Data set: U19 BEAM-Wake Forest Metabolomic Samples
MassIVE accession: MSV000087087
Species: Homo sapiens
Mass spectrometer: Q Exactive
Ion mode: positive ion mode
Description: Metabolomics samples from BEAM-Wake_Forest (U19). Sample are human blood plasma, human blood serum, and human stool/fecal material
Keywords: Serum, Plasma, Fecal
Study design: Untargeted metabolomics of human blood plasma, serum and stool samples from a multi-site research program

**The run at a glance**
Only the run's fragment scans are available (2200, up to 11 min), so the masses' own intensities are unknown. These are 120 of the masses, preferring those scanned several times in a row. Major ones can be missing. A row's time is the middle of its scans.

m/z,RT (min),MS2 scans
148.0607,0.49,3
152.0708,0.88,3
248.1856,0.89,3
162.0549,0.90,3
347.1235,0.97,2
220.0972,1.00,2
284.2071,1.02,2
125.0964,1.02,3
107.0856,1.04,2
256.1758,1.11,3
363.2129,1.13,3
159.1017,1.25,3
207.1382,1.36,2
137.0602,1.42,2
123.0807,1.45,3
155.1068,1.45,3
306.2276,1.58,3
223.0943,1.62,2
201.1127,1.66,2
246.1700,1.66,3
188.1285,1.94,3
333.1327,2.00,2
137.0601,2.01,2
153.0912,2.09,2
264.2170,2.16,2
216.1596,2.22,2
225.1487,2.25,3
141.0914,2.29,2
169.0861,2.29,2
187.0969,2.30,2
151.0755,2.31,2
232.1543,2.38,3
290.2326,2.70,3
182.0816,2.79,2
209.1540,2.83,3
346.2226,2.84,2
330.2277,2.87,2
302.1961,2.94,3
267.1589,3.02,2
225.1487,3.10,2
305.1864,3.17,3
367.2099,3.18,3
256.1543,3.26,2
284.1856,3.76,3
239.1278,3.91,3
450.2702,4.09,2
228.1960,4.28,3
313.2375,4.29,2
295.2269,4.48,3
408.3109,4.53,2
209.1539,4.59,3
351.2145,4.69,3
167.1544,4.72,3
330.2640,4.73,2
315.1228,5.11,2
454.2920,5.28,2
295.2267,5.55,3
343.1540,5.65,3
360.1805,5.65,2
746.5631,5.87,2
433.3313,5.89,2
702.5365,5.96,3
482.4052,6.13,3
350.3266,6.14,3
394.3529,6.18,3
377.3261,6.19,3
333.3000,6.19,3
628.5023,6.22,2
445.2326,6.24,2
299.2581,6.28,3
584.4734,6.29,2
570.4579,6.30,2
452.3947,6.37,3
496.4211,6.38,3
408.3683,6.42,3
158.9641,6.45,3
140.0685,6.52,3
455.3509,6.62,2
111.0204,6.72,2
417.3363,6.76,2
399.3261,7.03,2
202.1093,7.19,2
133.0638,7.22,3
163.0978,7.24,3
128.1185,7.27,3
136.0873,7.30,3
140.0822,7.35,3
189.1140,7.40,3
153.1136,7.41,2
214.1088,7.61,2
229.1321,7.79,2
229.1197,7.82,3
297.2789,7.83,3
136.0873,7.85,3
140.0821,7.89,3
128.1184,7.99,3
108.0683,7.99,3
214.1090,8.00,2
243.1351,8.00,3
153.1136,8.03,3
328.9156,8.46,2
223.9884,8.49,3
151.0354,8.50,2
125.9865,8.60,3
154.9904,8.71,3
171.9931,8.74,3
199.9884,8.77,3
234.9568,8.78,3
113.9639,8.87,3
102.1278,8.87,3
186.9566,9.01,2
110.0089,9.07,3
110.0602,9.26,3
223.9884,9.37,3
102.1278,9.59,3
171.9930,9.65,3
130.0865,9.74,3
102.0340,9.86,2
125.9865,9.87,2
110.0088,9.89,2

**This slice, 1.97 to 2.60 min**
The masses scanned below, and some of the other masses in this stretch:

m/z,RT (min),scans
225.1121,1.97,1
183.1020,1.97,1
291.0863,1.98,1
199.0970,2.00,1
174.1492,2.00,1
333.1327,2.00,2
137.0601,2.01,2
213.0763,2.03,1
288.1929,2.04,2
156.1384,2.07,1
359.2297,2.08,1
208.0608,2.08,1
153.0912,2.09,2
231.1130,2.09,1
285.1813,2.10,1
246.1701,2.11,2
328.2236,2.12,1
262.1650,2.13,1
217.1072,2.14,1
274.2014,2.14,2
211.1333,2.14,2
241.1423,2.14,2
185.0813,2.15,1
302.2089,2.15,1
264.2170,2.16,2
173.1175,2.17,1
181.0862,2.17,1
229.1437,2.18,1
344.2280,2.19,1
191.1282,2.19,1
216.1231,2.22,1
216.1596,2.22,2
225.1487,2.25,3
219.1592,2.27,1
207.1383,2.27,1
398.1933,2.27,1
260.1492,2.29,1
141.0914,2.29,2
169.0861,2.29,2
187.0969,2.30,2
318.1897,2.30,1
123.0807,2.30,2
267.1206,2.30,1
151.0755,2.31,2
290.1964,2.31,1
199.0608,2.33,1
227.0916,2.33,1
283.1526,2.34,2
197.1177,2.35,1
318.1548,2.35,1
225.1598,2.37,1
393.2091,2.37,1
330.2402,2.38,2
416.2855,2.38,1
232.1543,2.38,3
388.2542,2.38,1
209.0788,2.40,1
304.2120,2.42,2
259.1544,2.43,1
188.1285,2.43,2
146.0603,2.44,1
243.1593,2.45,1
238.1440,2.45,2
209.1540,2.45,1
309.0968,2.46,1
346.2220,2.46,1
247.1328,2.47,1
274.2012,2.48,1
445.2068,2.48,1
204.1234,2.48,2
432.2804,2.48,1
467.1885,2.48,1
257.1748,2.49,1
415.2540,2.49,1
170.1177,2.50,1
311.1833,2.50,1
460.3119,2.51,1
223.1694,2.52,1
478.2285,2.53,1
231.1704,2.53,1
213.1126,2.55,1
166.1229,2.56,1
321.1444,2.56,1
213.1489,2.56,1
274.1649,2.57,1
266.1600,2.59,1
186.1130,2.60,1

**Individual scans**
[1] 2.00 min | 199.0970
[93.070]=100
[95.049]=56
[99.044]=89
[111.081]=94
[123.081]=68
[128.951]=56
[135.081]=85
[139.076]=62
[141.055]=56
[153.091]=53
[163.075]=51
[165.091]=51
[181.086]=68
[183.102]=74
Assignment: Composition C10H15O4+; not identified further. Confidence 0.99.
Peak assignments: 93.070 = C7H9+; 95.049 = C6H7O+; 99.044 = C5H7O2+; 111.081 = C7H11O+ (C3H4O3 lost); 123.081 = C8H11O+ (C2H4O3 lost); 135.081 = C9H11O+ (CH2O2 + H2O lost); 139.076 = C8H11O2+ (C2H4O2 lost); 141.055 = C7H9O3+ (C3H6O lost); 153.091 = C9H13O2+ (CH2O2 lost); 163.075 = C10H11O2+ (2 H2O lost); 181.086 = C10H13O3+ (H2O lost)

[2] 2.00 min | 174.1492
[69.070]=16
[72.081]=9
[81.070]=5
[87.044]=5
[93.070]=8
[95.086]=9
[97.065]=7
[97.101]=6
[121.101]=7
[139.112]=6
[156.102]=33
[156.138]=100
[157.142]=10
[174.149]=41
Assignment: Composition C9H20NO2+; not identified further. Confidence 1.00.
Peak assignments: 69.070 = C5H9+; 72.081 = C4H10N+; 81.070 = C6H9+; 87.044 = C4H7O2+ (C5H13N lost); 93.070 = C7H9+; 95.086 = C7H11+; 97.065 = C6H9O+; 97.101 = C7H13+ (C2H7NO2 lost); 121.101 = C9H13+ (2 H2O + NH3 lost); 139.112 = C9H15O+ (H2O + NH3 lost); 156.138 = C9H18NO+ (H2O lost); 174.149 = C9H20NO2+ precursor

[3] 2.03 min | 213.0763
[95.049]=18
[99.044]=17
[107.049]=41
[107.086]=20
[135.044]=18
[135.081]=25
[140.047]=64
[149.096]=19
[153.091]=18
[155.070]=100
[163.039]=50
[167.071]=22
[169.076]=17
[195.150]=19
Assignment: Losses from the precursor: CH2O2 to 167.071. Low-mass fragments fit 167.071 C9H11O3+, 155.070 C8H11O3+, 153.091 C9H13O2+, 135.081 C9H11O+, 107.086 C8H11+, 107.049 C7H7O+, 99.044 C5H7O2+, 95.049 C6H7O+.

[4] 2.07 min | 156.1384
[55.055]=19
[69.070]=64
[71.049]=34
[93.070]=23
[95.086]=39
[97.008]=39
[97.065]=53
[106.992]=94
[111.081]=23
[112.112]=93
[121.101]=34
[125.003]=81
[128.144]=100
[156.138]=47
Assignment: Composition C9H18NO+; not identified further. Confidence 0.97.
Peak assignments: 55.055 = C4H7+; 69.070 = C5H9+ (C4H9NO lost); 71.049 = C4H7O+ (C5H11N lost); 93.070 = C7H9+; 95.086 = C7H11+ (C2H7NO lost); 97.065 = C6H9O+ (C3H9N lost); 111.081 = C7H11O+ (C2H7N lost); 112.112 = C7H14N+ (C2H4O lost); 121.101 = C9H13+ (H2O + NH3 lost); 128.144 = C8H18N+ (CO lost); 156.138 = C9H18NO+ precursor

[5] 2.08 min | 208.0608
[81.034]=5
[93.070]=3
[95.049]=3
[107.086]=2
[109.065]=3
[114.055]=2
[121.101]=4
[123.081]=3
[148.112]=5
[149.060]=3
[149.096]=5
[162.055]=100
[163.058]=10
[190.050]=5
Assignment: Ion C10H10NO4+, likely [M+H]+ of C10H9NO4; structure open. Confidence 0.89.
Peak assignments: 81.034 = C5H5O+; 162.055 = C9H8NO2+ (CH2O2 lost); 190.050 = C10H8NO3+ (H2O lost)

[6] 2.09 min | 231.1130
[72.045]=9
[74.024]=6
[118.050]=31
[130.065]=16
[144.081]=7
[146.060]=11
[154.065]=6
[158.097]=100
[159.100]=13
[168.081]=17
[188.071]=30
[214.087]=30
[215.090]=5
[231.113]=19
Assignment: [M+H]+ of Tetrahydroharman-3-carboxylic acid (C13H14N2O2); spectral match. CC1NC(C(=O)O)Cc2c1[nH]c1ccccc21 Isomers are not excluded. Belongs to Alkaloids and derivatives / Harmala alkaloids.
Peak assignments: 74.024 = C2H4NO2+; 130.065 = C9H8N+ indolylmethyl (quinolinium); 144.081 = C10H10N+ (C3H5NO2 lost); 146.060 = C9H8NO+ (C4H7NO lost); 154.065 = C11H8N+ (C2H7NO2 lost); 158.097 = C11H12N+ (C2H3NO2 lost); 168.081 = C12H10N+ (CH5NO2 lost); 188.071 = C11H10NO2+ (C2H5N lost); 214.087 = C13H12NO2+ (NH3 lost); 231.113 = C13H15N2O2+ precursor

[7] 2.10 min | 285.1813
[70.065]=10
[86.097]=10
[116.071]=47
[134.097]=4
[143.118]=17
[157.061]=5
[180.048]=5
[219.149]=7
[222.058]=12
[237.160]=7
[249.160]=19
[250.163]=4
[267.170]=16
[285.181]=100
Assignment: Best ion formula, uncertain: C14H25N2O4+. Confidence 0.82.
Peak assignments: 70.065 = C4H8N+; 86.097 = C5H12N+; 116.071 = C5H10NO2+; 134.097 = C9H12N+; 143.118 = C7H15N2O+; 157.061 = C6H9N2O3+; 219.149 = C13H19N2O+; 237.160 = C13H21N2O2+ (CH4O2 lost); 249.160 = C14H21N2O2+ (2 H2O lost); 267.170 = C14H23N2O3+ (H2O lost); 285.181 = C14H25N2O4+ precursor

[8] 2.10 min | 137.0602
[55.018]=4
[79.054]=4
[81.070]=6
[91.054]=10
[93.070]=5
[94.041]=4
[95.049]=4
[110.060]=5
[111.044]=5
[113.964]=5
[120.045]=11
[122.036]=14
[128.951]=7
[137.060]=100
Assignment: Composition C8H9O2+; not identified further. Confidence 0.99.
Peak assignments: 55.018 = C3H3O+ (C5H6O lost); 79.054 = C6H7+ (C2H2O2 lost); 81.070 = C6H9+ (C2O2 lost); 91.054 = C7H7+ (CH2O2 lost); 93.070 = C7H9+ (CO2 lost); 94.041 = C6H6O+•; 95.049 = C6H7O+ (C2H2O lost); 111.044 = C6H7O2+ (C2H2 lost); 122.036 = C7H6O2+•; 137.060 = C8H9O2+ precursor

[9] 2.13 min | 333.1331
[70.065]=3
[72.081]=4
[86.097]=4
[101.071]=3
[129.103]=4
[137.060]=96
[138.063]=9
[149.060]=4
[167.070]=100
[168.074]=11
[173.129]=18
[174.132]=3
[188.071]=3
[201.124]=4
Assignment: Composition C18H21O6+; not identified further. Confidence 1.00.
Peak assignments: 137.060 = C8H9O2+; 167.070 = C9H11O3+

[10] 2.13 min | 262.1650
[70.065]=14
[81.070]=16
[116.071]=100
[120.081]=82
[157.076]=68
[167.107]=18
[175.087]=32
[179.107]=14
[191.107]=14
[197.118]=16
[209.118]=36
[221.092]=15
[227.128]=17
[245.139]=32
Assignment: Composition C12H24NO5+; not identified further. Confidence 1.00.
Peak assignments: 81.070 = C6H9+; 167.107 = C10H15O2+; 179.107 = C11H15O2+; 191.107 = C12H15O2+; 197.118 = C11H17O3+; 209.118 = C12H17O3+ (2 H2O + NH3 lost); 227.128 = C12H19O4+ (H2O + NH3 lost); 245.139 = C12H21O5+ (NH3 lost)

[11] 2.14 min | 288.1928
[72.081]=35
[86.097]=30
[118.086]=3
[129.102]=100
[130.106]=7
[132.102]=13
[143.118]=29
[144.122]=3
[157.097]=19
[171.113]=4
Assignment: Ion C13H26N3O4+, likely [M+H]+ of C13H25N3O4; structure open. Confidence 0.99.
Chance of each structure for C13H25N3O4 [M+H]+: Gly-Val-Leu, CC(C)CC(NC(=O)C(NC(=O)CN)C(C)C)C(=O)O 32%; Gly-Val-Ile, CCC(C)C(NC(=O)C(NC(=O)CN)C(C)C)C(=O)O 7%; other 61%
Peak assignments: 72.081 = C4H10N+; 86.097 = C5H12N+; 129.102 = C6H13N2O+; 132.102 = C6H14NO2+; 143.118 = C7H15N2O+; 157.097 = C7H13N2O2+; 171.113 = C8H15N2O2+

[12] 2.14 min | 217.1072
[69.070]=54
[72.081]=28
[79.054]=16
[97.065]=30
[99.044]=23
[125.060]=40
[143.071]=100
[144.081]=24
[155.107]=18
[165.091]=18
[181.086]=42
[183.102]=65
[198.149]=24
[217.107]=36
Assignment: Composition C10H17O5+; not identified further. Confidence 0.97.
Peak assignments: 69.070 = C5H9+; 79.054 = C6H7+; 97.065 = C6H9O+; 99.044 = C5H7O2+; 125.060 = C7H9O2+ (C3H8O3 lost); 143.071 = C7H11O3+ (C3H6O2 lost); 155.107 = C9H15O2+ (CH2O3 lost); 181.086 = C10H13O3+ (2 H2O lost); 217.107 = C10H17O5+ precursor

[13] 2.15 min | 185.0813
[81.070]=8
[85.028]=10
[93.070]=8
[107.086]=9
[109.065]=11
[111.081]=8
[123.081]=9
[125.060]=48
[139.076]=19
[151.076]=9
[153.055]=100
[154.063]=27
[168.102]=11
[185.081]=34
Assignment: Ion C9H13O4+, likely [M+H]+ of C9H12O4; structure open. Confidence 1.00.
Chance of each structure for C9H12O4 [M+H]+: 3,4,5-Trimethoxyphenol, COc1cc(O)cc(OC)c1OC 26%; 2,4,5-trimethoxyphenol, COc1cc(OC)c(OC)cc1O 8%; 2,4,6-trimethoxycyclohexa-2,5-dien-1-one, COC1=CC(OC)C=C(OC)C1=O 4%; other 62%
Peak assignments: 81.070 = C6H9+; 85.028 = C4H5O2+; 93.070 = C7H9+ (C2H4O4 lost); 107.086 = C8H11+ (CH2O4 lost); 109.065 = C7H9O+ (C2H4O3 lost); 111.081 = C7H11O+ (C2H2O3 lost); 123.081 = C8H11O+ (CH2O3 lost); 125.060 = C7H9O2+ (C2H4O2 lost); 139.076 = C8H11O2+ (CH2O2 lost); 153.055 = C8H9O3+ (CH4O lost); 154.063 = C8H10O3+•; 185.081 = C9H13O4+ precursor

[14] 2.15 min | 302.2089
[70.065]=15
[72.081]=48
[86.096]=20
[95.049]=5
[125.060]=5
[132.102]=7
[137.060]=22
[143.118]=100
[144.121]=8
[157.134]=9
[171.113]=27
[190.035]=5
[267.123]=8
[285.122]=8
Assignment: Ion C14H28N3O4+, likely [M+H]+ of C14H27N3O4; structure open. Confidence 0.90.
Chance of each structure for C14H27N3O4 [M+H]+: Ala-Val-Leu, CC(C)CC(NC(=O)C(NC(=O)C(C)N)C(C)C)C(=O)O 19%; Ala-Val-Ile, CCC(C)C(NC(=O)C(NC(=O)C(C)N)C(C)C)C(=O)O 9%; other 72%
Peak assignments: 70.065 = C4H8N+; 72.081 = C4H10N+; 86.096 = C5H12N+; 95.049 = C6H7O+; 125.060 = C7H9O2+; 132.102 = C6H14NO2+; 137.060 = C8H9O2+; 143.118 = C7H15N2O+; 157.134 = C8H17N2O+; 171.113 = C8H15N2O2+

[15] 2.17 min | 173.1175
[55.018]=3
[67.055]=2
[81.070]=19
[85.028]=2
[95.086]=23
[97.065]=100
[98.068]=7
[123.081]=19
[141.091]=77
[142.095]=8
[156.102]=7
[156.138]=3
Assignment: Ion C9H17O3+, likely [M+H]+ of C9H16O3; structure open. Confidence 0.96.
Chance of each structure for C9H16O3 [M+H]+: methyl 3-(oxan-3-yl)propanoate, COC(=O)CCC1CCCOC1 11%; other 89%
Peak assignments: 81.070 = C6H9+ (C3H8O3 lost); 95.086 = C7H11+ (C2H6O3 lost); 97.065 = C6H9O+ (C3H8O2 lost); 123.081 = C8H11O+; 141.091 = C8H13O2+ (CH4O lost)

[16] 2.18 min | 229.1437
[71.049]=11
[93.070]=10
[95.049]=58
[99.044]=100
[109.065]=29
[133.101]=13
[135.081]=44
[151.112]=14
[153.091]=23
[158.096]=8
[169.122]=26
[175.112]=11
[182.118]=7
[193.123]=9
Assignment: Ion C12H21O4+, likely [M+H]+ of C12H20O4; structure open. Confidence 0.95.
Chance of each structure for C12H20O4 [M+H]+: 11-hydroxydodecane-2,5,8-trione, CC(=O)CCC(=O)CCC(=O)CCC(C)O 10%; other 90%
Peak assignments: 71.049 = C4H7O+; 93.070 = C7H9+; 95.049 = C6H7O+; 99.044 = C5H7O2+; 109.065 = C7H9O+; 133.101 = C10H13+; 135.081 = C9H11O+; 151.112 = C10H15O+ (C2H6O3 lost); 153.091 = C9H13O2+ (C3H8O2 lost); 169.122 = C10H17O2+ (C2H4O2 lost); 175.112 = C12H15O+ (3 H2O lost); 193.123 = C12H17O2+ (2 H2O lost)

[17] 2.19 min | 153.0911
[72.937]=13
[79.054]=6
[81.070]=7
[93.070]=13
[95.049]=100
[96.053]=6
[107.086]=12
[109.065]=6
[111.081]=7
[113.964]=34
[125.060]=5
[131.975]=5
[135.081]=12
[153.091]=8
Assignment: Composition C9H13O2+; not identified further. Confidence 1.00.
Peak assignments: 79.054 = C6H7+ (C3H6O2 lost); 81.070 = C6H9+ (C3H4O2 lost); 93.070 = C7H9+ (C2H4O2 lost); 95.049 = C6H7O+ (C3H6O lost); 107.086 = C8H11+ (CH2O2 lost); 109.065 = C7H9O+ (C2H4O lost); 111.081 = C7H11O+ (C2H2O lost); 125.060 = C7H9O2+ (C2H4 lost); 135.081 = C9H11O+ (H2O lost); 153.091 = C9H13O2+ precursor

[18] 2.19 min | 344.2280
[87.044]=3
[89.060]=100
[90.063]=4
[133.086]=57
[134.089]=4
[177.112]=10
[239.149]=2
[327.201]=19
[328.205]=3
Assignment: [M+NH4]+ of C14H30O8: heptaethylene glycol, OCCOCCOCCOCCOCCOCCOCCO, or an isomer much like it. Confidence 0.98. Likely class: Organooxygen compounds.
Chance of each structure for C14H30O8 [M+NH4]+: heptaethylene glycol, OCCOCCOCCOCCOCCOCCOCCO 48%; other 52%
Peak assignments: 89.060 = C4H9O2+; 133.086 = C6H13O3+; 177.112 = C8H17O4+; 327.201 = C14H31O8+ (NH3 lost)

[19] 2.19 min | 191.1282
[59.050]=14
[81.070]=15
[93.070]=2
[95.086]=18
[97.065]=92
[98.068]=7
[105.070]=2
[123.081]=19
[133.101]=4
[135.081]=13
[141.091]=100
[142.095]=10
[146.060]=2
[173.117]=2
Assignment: Ion C9H19O4+, likely [M+H]+ of C9H18O4; structure open. Confidence 0.96.
Chance of each structure for C9H18O4 [M+H]+: 2-(methoxymethyl)-4,6-dimethyloxane-3,5-diol, COCC1OC(C)C(O)C(C)C1O 4%; methyl (6S)-6,8-dihydroxyoctanoate, COC(=O)CCCCC(O)CCO 4%; 2-(methoxymethyl)-5,6-dimethyloxane-3,4-diol, COCC1OC(C)C(C)C(O)C1O 4%; other 88%
Peak assignments: 59.050 = C3H7O+; 81.070 = C6H9+; 95.086 = C7H11+; 97.065 = C6H9O+; 123.081 = C8H11O+; 141.091 = C8H13O2+

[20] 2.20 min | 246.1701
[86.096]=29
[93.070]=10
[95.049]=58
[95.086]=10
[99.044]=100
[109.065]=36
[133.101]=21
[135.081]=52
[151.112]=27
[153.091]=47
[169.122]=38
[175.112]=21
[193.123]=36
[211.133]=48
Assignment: Elutes with scan 16, and together they fit one molecule, C12H20O4, as [M+H]+ there and [M+NH4]+ here. So this ion is probably C12H24NO4+.
Peak assignments: 93.070 = C7H9+; 95.049 = C6H7O+; 95.086 = C7H11+; 99.044 = C5H7O2+; 109.065 = C7H9O+; 133.101 = C10H13+; 135.081 = C9H11O+; 151.112 = C10H15O+; 153.091 = C9H13O2+; 169.122 = C10H17O2+ (C2H7NO2 lost); 175.112 = C12H15O+; 193.123 = C12H17O2+ (2 H2O + NH3 lost); 211.133 = C12H19O3+ (H2O + NH3 lost)

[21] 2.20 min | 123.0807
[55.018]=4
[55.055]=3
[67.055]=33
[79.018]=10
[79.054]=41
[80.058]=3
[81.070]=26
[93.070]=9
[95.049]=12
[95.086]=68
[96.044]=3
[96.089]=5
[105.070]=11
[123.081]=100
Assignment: Composition C8H11O+; not identified further. Confidence 1.00.
Peak assignments: 55.018 = C3H3O+ (C5H8 lost); 55.055 = C4H7+ (C4H4O lost); 67.055 = C5H7+ (C3H4O lost); 79.018 = C5H3O+ (C3H8 lost); 79.054 = C6H7+ (C2H4O lost); 81.070 = C6H9+ (C2H2O lost); 93.070 = C7H9+ (CH2O lost); 95.049 = C6H7O+ (C2H4 lost); 95.086 = C7H11+ (CO lost); 105.070 = C8H9+ (H2O lost); 123.081 = C8H11O+ precursor

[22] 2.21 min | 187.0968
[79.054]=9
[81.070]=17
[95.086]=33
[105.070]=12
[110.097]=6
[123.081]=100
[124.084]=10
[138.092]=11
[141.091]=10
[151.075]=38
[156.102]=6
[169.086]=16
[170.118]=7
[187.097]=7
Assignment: Ion C9H15O4+, likely [M+H]+ of C9H14O4; structure open. Confidence 0.82.
Peak assignments: 79.054 = C6H7+; 81.070 = C6H9+; 95.086 = C7H11+ (C2H4O4 lost); 105.070 = C8H9+; 123.081 = C8H11O+ (CH2O2 + H2O lost); 141.091 = C8H13O2+ (CH2O2 lost); 151.075 = C9H11O2+ (2 H2O lost); 169.086 = C9H13O3+ (H2O lost); 187.097 = C9H15O4+ precursor

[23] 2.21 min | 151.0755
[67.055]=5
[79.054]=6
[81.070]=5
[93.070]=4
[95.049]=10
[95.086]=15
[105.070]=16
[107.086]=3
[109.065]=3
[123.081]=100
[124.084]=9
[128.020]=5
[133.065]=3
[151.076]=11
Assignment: Comes out with scan 22, and together they fit one molecule, C9H14O4, as [M+H]+ there and [M+H-2H2O]+ here. The ion is then C9H11O2+.
Peak assignments: 67.055 = C5H7+ (C4H4O2 lost); 79.054 = C6H7+ (C3H4O2 lost); 81.070 = C6H9+ (C3H2O2 lost); 93.070 = C7H9+ (C2H2O2 lost); 95.049 = C6H7O+ (C3H4O lost); 95.086 = C7H11+ (C2O2 lost); 105.070 = C8H9+ (CH2O2 lost); 123.081 = C8H11O+ (CO lost); 151.076 = C9H11O2+ precursor

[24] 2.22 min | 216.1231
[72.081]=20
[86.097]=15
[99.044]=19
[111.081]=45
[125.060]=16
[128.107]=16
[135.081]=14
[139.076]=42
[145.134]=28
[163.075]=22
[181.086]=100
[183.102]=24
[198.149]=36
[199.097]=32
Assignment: Composition C10H18NO4+; not identified further. Confidence 1.00.
Peak assignments: 99.044 = C5H7O2+; 111.081 = C7H11O+; 125.060 = C7H9O2+ (C3H9NO2 lost); 135.081 = C9H11O+; 139.076 = C8H11O2+ (C2H7NO2 lost); 163.075 = C10H11O2+ (2 H2O + NH3 lost); 181.086 = C10H13O3+ (H2O + NH3 lost); 199.097 = C10H15O4+ (NH3 lost)

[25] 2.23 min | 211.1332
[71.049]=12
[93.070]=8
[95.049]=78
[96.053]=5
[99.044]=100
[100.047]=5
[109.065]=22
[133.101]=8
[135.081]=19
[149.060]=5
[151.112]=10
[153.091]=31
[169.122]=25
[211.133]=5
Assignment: Comes out with scan 16, and the two masses fit one molecule, C12H20O4, as [M+H]+ there and [M+H-H2O]+ here. The ion is then C12H19O3+.
Peak assignments: 71.049 = C4H7O+; 93.070 = C7H9+; 95.049 = C6H7O+; 99.044 = C5H7O2+; 109.065 = C7H9O+; 133.101 = C10H13+ (C2H6O3 lost); 135.081 = C9H11O+ (C3H8O2 lost); 149.060 = C9H9O2+; 151.112 = C10H15O+ (C2H4O2 lost); 153.091 = C9H13O2+ (C3H6O lost); 169.122 = C10H17O2+ (C2H2O lost); 211.133 = C12H19O3+ precursor

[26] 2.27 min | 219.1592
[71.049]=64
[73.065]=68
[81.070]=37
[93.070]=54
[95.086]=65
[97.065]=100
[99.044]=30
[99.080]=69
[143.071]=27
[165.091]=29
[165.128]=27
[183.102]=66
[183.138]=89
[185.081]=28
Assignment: Ion C11H23O4+, likely [M+H]+ of C11H22O4; structure open. Confidence 0.93.
Peak assignments: 71.049 = C4H7O+; 73.065 = C4H9O+; 81.070 = C6H9+; 93.070 = C7H9+; 95.086 = C7H11+; 97.065 = C6H9O+; 99.044 = C5H7O2+; 99.080 = C6H11O+; 165.128 = C11H17O+ (3 H2O lost); 183.138 = C11H19O2+ (2 H2O lost)

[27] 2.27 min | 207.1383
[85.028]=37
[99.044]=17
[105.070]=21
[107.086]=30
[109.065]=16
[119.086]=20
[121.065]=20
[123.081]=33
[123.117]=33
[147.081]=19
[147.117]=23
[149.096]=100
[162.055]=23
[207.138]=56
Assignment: Composition C13H19O2+; not identified further. Confidence 1.00.
Peak assignments: 85.028 = C4H5O2+; 99.044 = C5H7O2+; 105.070 = C8H9+; 107.086 = C8H11+; 109.065 = C7H9O+ (C6H10O lost); 119.086 = C9H11+ (C4H8O2 lost); 121.065 = C8H9O+ (C5H10O lost); 123.081 = C8H11O+ (C5H8O lost); 123.117 = C9H15+ (C4H4O2 lost); 147.081 = C10H11O+ (C3H8O lost); 147.117 = C11H15+ (C2H4O2 lost); 149.096 = C10H13O+ (C3H6O lost); 207.138 = C13H19O2+ precursor

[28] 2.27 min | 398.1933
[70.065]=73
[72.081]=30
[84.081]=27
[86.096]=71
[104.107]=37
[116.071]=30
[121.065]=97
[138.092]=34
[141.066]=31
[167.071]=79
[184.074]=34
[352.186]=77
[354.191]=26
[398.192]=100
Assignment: Low-mass fragments fit 167.071 C9H11O3+, 141.066 C6H9N2O2+, 138.092 C8H12NO+, 121.065 C8H9O+, 116.071 C5H10NO2+, 104.107 C5H14NO+, 86.096 C5H12N+, 84.081 C5H10N+, 72.081 C4H10N+, 70.065 C4H8N+. Ranked ion formulas (unconfirmed): C18H28N3O7+, score 0.27.

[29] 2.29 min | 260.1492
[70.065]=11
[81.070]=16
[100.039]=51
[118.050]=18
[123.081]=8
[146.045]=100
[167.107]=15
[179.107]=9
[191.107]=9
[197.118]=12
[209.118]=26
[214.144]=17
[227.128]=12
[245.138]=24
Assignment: Ion C12H22NO5+, likely [M+H]+ of C12H21NO5; structure open. Confidence 0.97. Likely class: Carboxylic acids and derivatives.
Peak assignments: 70.065 = C4H8N+; 81.070 = C6H9+; 100.039 = C4H6NO2+; 118.050 = C4H8NO3+; 123.081 = C8H11O+; 146.045 = C5H8NO4+; 167.107 = C10H15O2+ (C2H7NO3 lost); 179.107 = C11H15O2+; 197.118 = C11H17O3+ (CH5NO2 lost); 214.144 = C11H20NO3+ (CH2O2 lost)

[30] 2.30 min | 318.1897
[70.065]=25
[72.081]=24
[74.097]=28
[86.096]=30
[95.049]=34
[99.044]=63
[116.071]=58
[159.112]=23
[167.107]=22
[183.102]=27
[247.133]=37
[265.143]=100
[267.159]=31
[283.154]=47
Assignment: Best ion formula, uncertain: C15H28NO6+. Confidence 0.77.
Peak assignments: 95.049 = C6H7O+; 99.044 = C5H7O2+; 167.107 = C10H15O2+; 183.102 = C10H15O3+; 247.133 = C15H19O3+; 265.143 = C15H21O4+ (2 H2O + NH3 lost); 283.154 = C15H23O5+ (H2O + NH3 lost)

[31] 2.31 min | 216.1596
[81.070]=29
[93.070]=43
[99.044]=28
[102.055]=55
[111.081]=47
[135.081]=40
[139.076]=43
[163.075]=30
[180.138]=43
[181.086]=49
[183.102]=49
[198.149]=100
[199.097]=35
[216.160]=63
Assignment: Composition C11H22NO3+; not identified further. Confidence 0.99.
Peak assignments: 81.070 = C6H9+; 93.070 = C7H9+; 99.044 = C5H7O2+; 102.055 = C4H8NO2+; 111.081 = C7H11O+; 135.081 = C9H11O+; 139.076 = C8H11O2+; 180.138 = C11H18NO+ (2 H2O lost); 198.149 = C11H20NO2+ (H2O lost); 216.160 = C11H22NO3+ precursor

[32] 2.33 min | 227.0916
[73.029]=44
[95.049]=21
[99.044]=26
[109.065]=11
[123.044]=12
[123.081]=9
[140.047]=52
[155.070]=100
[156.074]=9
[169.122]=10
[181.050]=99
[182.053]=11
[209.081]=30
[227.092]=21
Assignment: Ion C11H15O5+, likely [M+H]+ of C11H14O5; structure open. Confidence 1.00. Likely class: Organooxygen compounds.
Chance of each structure for C11H14O5 [M+H]+: COc1cc(C(=O)CCO)cc(OC)c1O 44%; COc1cc(C(=O)CCO)cc(CO)c1O 3%; other 53%
Peak assignments: 73.029 = C3H5O2+; 95.049 = C6H7O+; 99.044 = C5H7O2+; 109.065 = C7H9O+; 123.044 = C7H7O2+; 123.081 = C8H11O+; 140.047 = C7H8O3+•; 155.070 = C8H11O3+ (C3H4O2 lost); 181.050 = C9H9O4+ (C2H6O lost); 209.081 = C11H13O4+ (H2O lost); 227.092 = C11H15O5+ precursor

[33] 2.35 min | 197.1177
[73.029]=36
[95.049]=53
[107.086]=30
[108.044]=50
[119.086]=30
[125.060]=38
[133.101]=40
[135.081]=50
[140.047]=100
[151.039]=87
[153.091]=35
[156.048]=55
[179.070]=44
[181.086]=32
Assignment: Composition C11H17O3+; not identified further. Confidence 0.93.
Peak assignments: 73.029 = C3H5O2+; 95.049 = C6H7O+; 107.086 = C8H11+ (C3H6O3 lost); 119.086 = C9H11+ (C2H6O3 lost); 125.060 = C7H9O2+ (C4H8O lost); 133.101 = C10H13+ (CH2O2 + H2O lost); 135.081 = C9H11O+ (C2H6O2 lost); 140.047 = C7H8O3+•; 153.091 = C9H13O2+ (C2H4O lost); 181.086 = C10H13O3+ (CH4 lost)

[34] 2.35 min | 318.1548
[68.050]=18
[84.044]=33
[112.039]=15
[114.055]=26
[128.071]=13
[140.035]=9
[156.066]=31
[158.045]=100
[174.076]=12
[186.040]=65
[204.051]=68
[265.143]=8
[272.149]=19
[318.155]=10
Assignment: Ion C14H24NO7+, likely [M+H]+ of C14H23NO7; structure open. Confidence 0.98.
Peak assignments: 68.050 = C4H6N+; 84.044 = C4H6NO+; 112.039 = C5H6NO2+; 114.055 = C5H8NO2+; 128.071 = C6H10NO2+; 140.035 = C6H6NO3+; 156.066 = C7H10NO3+; 158.045 = C6H8NO4+; 174.076 = C7H12NO4+; 186.040 = C7H8NO5+; 204.051 = C7H10NO6+; 272.149 = C13H22NO5+ (CH2O2 lost); 318.155 = C14H24NO7+ precursor

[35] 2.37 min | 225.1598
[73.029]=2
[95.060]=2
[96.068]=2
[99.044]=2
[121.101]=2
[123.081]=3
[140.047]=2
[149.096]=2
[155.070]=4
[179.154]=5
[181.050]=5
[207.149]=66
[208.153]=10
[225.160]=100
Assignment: Ion C12H21N2O2+, likely [M+H]+ of C12H20N2O2; structure open. Confidence 0.94.
Chance of each structure for C12H20N2O2 [M+H]+: 8-(1-methylimidazol-2-yl)octanoic acid, Cn1ccnc1CCCCCCCC(=O)O 15%; other 85%
Peak assignments: 179.154 = C11H19N2+ (CH2O2 lost); 207.149 = C12H19N2O+ (H2O lost); 225.160 = C12H21N2O2+ precursor

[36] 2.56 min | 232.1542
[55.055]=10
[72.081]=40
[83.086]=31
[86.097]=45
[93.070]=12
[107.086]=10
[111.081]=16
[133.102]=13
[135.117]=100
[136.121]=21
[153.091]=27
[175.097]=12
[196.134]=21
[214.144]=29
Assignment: Composition C11H22NO4+; not identified further. Confidence 0.99.
Peak assignments: 55.055 = C4H7+; 72.081 = C4H10N+; 83.086 = C6H11+; 86.097 = C5H12N+; 93.070 = C7H9+; 107.086 = C8H11+; 111.081 = C7H11O+; 133.102 = C10H13+; 135.117 = C10H15+; 153.091 = C9H13O2+; 175.097 = C8H15O4+ (C3H7N lost); 196.134 = C11H18NO2+ (2 H2O lost); 214.144 = C11H20NO3+ (H2O lost)

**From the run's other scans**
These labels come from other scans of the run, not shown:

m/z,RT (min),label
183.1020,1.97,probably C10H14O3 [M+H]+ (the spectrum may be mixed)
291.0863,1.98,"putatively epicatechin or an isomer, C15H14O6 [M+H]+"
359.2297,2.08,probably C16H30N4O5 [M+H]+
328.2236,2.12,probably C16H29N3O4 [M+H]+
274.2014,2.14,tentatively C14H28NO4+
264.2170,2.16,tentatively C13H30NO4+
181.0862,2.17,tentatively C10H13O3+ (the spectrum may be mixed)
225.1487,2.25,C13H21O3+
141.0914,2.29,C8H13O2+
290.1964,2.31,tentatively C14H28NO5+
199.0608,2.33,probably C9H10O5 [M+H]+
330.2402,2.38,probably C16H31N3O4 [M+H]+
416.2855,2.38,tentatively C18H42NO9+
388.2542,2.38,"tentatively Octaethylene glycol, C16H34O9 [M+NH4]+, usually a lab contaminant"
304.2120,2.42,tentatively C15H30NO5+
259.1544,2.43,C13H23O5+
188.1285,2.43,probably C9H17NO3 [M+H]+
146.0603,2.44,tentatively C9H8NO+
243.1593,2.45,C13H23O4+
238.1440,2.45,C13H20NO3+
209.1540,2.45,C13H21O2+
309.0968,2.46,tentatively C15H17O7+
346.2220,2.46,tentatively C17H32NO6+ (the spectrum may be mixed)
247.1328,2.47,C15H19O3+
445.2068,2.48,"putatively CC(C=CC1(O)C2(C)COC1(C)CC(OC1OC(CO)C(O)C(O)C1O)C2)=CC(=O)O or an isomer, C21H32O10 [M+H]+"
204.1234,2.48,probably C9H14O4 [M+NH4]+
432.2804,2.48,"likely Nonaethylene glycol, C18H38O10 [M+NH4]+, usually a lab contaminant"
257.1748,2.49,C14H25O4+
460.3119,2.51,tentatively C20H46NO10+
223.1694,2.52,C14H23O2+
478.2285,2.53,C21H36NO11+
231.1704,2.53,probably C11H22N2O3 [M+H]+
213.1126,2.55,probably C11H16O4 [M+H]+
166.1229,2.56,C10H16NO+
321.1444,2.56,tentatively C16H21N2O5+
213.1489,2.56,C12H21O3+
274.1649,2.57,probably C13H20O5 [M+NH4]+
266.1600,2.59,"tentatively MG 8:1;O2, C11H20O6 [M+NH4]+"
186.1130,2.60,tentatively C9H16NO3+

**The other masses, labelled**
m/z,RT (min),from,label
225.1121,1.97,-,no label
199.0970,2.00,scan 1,C10H15O4+
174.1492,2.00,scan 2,C9H20NO2+
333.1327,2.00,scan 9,C18H21O6+
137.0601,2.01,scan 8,C8H9O2+
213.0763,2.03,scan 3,no label
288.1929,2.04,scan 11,probably C13H25N3O4 [M+H]+
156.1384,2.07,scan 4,C9H18NO+
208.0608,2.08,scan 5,probably C10H9NO4 [M+H]+
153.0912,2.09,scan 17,C9H13O2+
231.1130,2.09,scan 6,"putatively Tetrahydroharman-3-carboxylic acid, C13H14N2O2 [M+H]+"
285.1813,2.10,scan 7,tentatively C14H25N2O4+
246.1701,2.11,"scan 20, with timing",probably [M+NH4]+ of the molecule that gives 229.1437 (C12H20O4)
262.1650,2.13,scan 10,C12H24NO5+
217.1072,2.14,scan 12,C10H17O5+
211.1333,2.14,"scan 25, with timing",probably [M+H-H2O]+ of the molecule that gives 229.1437 (C12H20O4)
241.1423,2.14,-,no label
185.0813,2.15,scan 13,probably C9H12O4 [M+H]+
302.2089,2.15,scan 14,probably C14H27N3O4 [M+H]+
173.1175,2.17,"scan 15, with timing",probably [M+H-H2O]+ of the molecule that gives 191.1282 (C9H18O4)
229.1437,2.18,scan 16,probably C12H20O4 [M+H]+
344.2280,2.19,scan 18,"heptaethylene glycol or an isomer, C14H30O8 [M+NH4]+, usually a lab contaminant"
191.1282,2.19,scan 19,probably C9H18O4 [M+H]+
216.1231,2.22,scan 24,C10H18NO4+
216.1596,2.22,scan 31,C11H22NO3+
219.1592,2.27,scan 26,probably C11H22O4 [M+H]+
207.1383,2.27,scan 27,C13H19O2+
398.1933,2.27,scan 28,no label
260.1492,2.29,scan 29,probably C12H21NO5 [M+H]+
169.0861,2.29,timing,probably [M+H-H2O]+ of the molecule that gives 187.0969 (C9H14O4)
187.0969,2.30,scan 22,probably C9H14O4 [M+H]+
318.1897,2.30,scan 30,tentatively C15H28NO6+
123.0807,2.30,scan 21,C8H11O+
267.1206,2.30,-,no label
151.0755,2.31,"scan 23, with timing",probably [M+H-2H2O]+ of the molecule that gives 187.0969 (C9H14O4)
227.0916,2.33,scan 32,probably C11H14O5 [M+H]+
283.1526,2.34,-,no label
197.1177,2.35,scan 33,C11H17O3+
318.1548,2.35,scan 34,probably C14H23NO7 [M+H]+
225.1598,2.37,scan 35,probably C12H20N2O2 [M+H]+
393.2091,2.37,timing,"probably [M+Na]+ of the molecule that gives 388.2542 (tentatively Octaethylene glycol), usually a lab contaminant"
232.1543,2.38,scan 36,C11H22NO4+
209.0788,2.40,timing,probably [M+Na]+ of the molecule that gives 204.1234 (C9H14O4)
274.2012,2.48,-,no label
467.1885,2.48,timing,probably [M+Na]+ of the molecule that gives 445.2068 (C21H32O10)
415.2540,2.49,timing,"probably [M+H]+ of the molecule that gives 432.2804 (likely Nonaethylene glycol), usually a lab contaminant"
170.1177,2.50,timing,probably [M+H-H2O]+ of the molecule that gives 188.1285 (C9H17NO3)
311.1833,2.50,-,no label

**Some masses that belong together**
- At 2.18 min, 3 masses probably come from one molecule, C12H20O4: 229.1437 [M+H]+, 246.1701 [M+NH4]+ and 211.1333 [M+H-H2O]+.
- At 2.19 min, 2 masses probably come from one molecule, C9H18O4: 191.1282 [M+H]+ and 173.1175 [M+H-H2O]+.
- At 2.30 min, 3 masses probably come from one molecule, C9H14O4: 187.0969 [M+H]+, 169.0861 [M+H-H2O]+ and 151.0755 [M+H-2H2O]+.
- At 2.38 min, 2 masses probably come from one molecule, tentatively Octaethylene glycol (C16H34O9), usually a lab contaminant: 388.2542 [M+NH4]+ and 393.2091 [M+Na]+.
- At 2.43 min, 2 masses probably come from one molecule, C9H17NO3: 188.1285 [M+H]+ and 170.1177 [M+H-H2O]+.
- At 2.48 min, 2 masses probably come from one molecule, putatively CC(C=CC1(O)C2(C)COC1(C)CC(OC1OC(CO)C(O)C(O)C1O)C2)=CC(=O)O or an isomer (C21H32O10): 445.2068 [M+H]+ and 467.1885 [M+Na]+.
- At 2.48 min, 2 masses probably come from one molecule, C9H14O4: 204.1234 [M+NH4]+ and 209.0788 [M+Na]+.
- At 2.48 min, 2 masses probably come from one molecule, likely Nonaethylene glycol (C18H38O10), usually a lab contaminant: 432.2804 [M+NH4]+ and 415.2540 [M+H]+.